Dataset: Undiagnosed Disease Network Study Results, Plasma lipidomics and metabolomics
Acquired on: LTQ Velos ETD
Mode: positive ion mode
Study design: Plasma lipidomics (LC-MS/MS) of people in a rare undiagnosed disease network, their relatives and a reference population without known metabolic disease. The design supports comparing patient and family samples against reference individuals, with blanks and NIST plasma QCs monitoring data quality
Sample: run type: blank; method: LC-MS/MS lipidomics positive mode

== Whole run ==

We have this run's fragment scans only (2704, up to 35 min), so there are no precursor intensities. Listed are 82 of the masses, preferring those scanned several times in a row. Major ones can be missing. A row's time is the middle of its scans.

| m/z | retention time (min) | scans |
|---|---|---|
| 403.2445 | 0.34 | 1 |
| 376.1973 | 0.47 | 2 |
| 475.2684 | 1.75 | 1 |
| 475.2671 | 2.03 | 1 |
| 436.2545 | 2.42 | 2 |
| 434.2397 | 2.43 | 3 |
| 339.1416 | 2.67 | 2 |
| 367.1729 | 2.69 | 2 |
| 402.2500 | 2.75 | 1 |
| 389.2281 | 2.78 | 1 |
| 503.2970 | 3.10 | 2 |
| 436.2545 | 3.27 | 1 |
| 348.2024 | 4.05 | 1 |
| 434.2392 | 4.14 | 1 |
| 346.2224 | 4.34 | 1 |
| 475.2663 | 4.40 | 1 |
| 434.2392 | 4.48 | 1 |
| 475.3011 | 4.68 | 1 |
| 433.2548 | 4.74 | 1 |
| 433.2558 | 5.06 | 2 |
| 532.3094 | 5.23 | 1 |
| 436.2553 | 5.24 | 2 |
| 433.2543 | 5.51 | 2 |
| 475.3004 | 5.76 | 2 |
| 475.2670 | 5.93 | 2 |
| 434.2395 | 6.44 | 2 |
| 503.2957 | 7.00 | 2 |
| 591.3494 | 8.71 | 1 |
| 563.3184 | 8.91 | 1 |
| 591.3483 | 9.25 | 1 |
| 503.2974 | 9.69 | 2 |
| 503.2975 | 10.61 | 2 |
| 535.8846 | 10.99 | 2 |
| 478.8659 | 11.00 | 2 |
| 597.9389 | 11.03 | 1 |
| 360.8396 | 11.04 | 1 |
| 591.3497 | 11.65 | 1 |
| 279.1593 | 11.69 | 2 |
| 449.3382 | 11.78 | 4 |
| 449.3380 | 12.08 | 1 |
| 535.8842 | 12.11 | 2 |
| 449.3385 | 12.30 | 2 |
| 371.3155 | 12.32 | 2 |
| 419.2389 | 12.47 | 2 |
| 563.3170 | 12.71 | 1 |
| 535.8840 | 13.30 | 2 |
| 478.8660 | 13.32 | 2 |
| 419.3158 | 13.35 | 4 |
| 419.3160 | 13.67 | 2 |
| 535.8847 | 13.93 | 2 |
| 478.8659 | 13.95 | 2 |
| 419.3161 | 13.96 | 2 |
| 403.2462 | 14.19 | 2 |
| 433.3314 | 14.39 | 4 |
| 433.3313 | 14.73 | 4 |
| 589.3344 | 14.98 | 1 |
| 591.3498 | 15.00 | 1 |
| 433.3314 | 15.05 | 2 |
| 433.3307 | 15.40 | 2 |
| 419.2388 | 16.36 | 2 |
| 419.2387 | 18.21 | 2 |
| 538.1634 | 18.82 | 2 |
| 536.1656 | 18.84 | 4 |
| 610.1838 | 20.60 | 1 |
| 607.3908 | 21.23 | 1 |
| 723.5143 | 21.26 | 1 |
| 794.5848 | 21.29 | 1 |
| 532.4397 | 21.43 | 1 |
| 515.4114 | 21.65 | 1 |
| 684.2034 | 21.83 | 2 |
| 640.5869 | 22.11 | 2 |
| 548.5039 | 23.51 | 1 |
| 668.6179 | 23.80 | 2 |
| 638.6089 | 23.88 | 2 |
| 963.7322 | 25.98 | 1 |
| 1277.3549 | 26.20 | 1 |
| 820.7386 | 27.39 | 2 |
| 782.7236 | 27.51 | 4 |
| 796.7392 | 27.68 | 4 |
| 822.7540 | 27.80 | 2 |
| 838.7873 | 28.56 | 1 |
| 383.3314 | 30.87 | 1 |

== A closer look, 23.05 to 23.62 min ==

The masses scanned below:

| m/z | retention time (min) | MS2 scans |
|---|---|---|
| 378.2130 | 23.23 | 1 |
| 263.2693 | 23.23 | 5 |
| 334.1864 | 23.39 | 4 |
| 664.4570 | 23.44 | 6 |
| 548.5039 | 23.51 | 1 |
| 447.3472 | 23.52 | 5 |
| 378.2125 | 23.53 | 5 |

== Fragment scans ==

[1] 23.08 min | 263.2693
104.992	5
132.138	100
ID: Best ion formula, uncertain: C14H35N2O2+.
Peaks:
  132.138 C7H18NO+

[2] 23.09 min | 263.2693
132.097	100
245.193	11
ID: Best ion formula, uncertain: C14H35N2O2+. A better scan would help confirm this. Much of the strong signal is not assigned to this ion.

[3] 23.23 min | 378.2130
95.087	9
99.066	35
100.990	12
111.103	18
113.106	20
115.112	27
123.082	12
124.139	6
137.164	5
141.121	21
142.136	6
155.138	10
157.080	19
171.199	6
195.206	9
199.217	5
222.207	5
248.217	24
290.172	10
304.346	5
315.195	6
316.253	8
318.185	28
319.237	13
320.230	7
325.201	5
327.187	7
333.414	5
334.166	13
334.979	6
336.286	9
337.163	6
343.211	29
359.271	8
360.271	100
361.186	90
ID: Best ion formula, uncertain: C17H32NO8+. A better scan would help confirm this.

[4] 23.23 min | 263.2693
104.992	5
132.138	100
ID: Best ion formula, uncertain: C14H35N2O2+.
Peaks:
  132.138 C7H18NO+

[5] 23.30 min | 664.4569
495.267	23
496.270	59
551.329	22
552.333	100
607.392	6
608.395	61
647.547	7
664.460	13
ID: Best ion formula, uncertain: C42H64O4P+. The selected precursor is its M+1 isotope peak.

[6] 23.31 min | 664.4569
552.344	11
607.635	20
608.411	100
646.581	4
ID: Best ion formula, uncertain: C42H64O4P+. The selected precursor is its M+1 isotope peak.

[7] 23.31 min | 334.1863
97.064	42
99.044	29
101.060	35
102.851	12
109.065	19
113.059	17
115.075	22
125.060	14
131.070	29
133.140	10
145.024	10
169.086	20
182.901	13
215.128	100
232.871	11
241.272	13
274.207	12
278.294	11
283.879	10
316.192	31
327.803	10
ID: Best ion formula, uncertain: C15H28NO7+. This spectrum alone may not be enough to confirm it.
Peaks:
  215.128 C11H19O4+
  169.086 C9H13O3+
  131.070 C6H11O3+
  125.060 C7H9O2+
  115.075 C6H11O2+
  113.059 C6H9O2+
  109.065 C7H9O+
  101.060 C5H9O2+
  99.044 C5H7O2+
  97.064 C6H9O+

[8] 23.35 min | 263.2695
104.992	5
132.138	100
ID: Best ion formula, uncertain: C14H35N2O2+.
Peaks:
  132.138 C7H18NO+

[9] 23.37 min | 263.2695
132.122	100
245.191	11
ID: Best ion formula, uncertain: C14H35N2O2+. A better scan would help confirm this. Much of the strong signal is not assigned to this ion.

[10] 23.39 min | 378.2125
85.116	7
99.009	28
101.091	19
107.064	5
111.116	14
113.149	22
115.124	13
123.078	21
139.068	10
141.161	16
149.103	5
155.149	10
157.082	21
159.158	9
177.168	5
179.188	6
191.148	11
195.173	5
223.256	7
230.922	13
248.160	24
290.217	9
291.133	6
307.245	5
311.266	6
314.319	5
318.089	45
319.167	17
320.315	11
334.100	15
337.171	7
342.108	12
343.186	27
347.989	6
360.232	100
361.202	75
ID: Best ion formula, uncertain: C17H32NO8+. A better scan would help confirm this.

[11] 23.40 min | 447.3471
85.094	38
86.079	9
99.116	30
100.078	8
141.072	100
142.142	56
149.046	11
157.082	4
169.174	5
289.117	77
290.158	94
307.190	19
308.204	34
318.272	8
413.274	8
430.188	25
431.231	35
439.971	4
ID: Best ion formula, uncertain: C28H47O4+. Much of the strong signal is not assigned to this ion.

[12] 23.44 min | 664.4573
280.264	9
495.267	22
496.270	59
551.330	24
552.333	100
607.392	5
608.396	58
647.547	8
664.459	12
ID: Best ion formula, uncertain: C42H64O4P+. The selected precursor is its M+1 isotope peak.

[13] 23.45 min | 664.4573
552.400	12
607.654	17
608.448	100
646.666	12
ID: Best ion formula, uncertain: C42H64O4P+. The selected precursor is its M+1 isotope peak.

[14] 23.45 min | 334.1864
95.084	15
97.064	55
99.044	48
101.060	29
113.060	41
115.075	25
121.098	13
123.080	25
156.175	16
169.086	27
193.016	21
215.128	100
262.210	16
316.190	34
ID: Best ion formula, uncertain: C15H28NO7+. This spectrum alone may not be enough to confirm it.
Peaks:
  215.128 C11H19O4+
  169.086 C9H13O3+
  156.175 C10H22N+
  123.080 C8H11O+
  115.075 C6H11O2+
  113.060 C6H9O2+
  101.060 C5H9O2+
  99.044 C5H7O2+
  97.064 C6H9O+

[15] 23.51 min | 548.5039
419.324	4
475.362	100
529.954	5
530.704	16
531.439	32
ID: The ion is C35H66NO3+. A better scan would help confirm this. Much of the strong signal is not assigned to this ion.

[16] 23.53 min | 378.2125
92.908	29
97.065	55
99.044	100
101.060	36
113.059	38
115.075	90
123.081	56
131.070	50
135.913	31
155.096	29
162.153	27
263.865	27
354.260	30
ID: Best ion formula, uncertain: C17H32NO8+. A better scan would help confirm this.
Chance of each structure for C17H28O8 [M+NH4]+:
  CC(=O)OCC1OC(OCCCCC(=O)O)C(C)C(C)C1OC(C)=O: 9%
  CC(=O)OCC1OC(OCCCCC(=O)O)C(OC(C)=O)C(C)C1C: 3%
  none of these: 88%
Peaks:
  131.070 C6H11O3+
  123.081 C8H11O+
  115.075 C6H11O2+
  113.059 C6H9O2+
  101.060 C5H9O2+
  99.044 C5H7O2+
  97.065 C6H9O+

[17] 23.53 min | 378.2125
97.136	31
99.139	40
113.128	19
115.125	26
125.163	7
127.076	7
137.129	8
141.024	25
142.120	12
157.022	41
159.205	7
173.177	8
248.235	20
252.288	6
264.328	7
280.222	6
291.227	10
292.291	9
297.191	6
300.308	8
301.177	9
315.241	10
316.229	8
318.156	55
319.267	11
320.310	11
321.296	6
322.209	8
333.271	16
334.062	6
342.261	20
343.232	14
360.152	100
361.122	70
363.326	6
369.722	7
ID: Best ion formula, uncertain: C17H32NO8+. A better scan would help confirm this.

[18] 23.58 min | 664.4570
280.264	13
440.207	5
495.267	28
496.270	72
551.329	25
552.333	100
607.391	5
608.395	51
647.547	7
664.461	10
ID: Best ion formula, uncertain: C42H64O4P+. The selected precursor is its M+1 isotope peak.

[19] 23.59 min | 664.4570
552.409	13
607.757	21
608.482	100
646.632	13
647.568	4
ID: Best ion formula, uncertain: C42H64O4P+. The selected precursor is its M+1 isotope peak.

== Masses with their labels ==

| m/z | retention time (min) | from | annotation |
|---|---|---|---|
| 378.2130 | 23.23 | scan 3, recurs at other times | tentatively C17H32NO8+ (perhaps background, or a peak's tail) |
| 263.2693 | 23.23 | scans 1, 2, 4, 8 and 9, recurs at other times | tentatively C14H35N2O2+ (perhaps background, or a peak's tail) |
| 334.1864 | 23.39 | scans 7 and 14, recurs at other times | tentatively C15H28NO7+ (perhaps background, or a peak's tail) |
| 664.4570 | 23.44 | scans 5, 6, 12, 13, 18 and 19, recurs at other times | perhaps an isotope peak of C42H64O4P+ (perhaps background, or a peak's tail) |
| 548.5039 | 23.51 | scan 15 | probably C35H66NO3+ (the spectrum may be mixed) |
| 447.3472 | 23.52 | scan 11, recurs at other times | tentatively C28H47O4+ (the spectrum may be mixed) (perhaps background, or a peak's tail) |
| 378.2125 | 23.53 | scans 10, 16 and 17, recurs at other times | tentatively C17H32NO8+ (perhaps background, or a peak's tail) |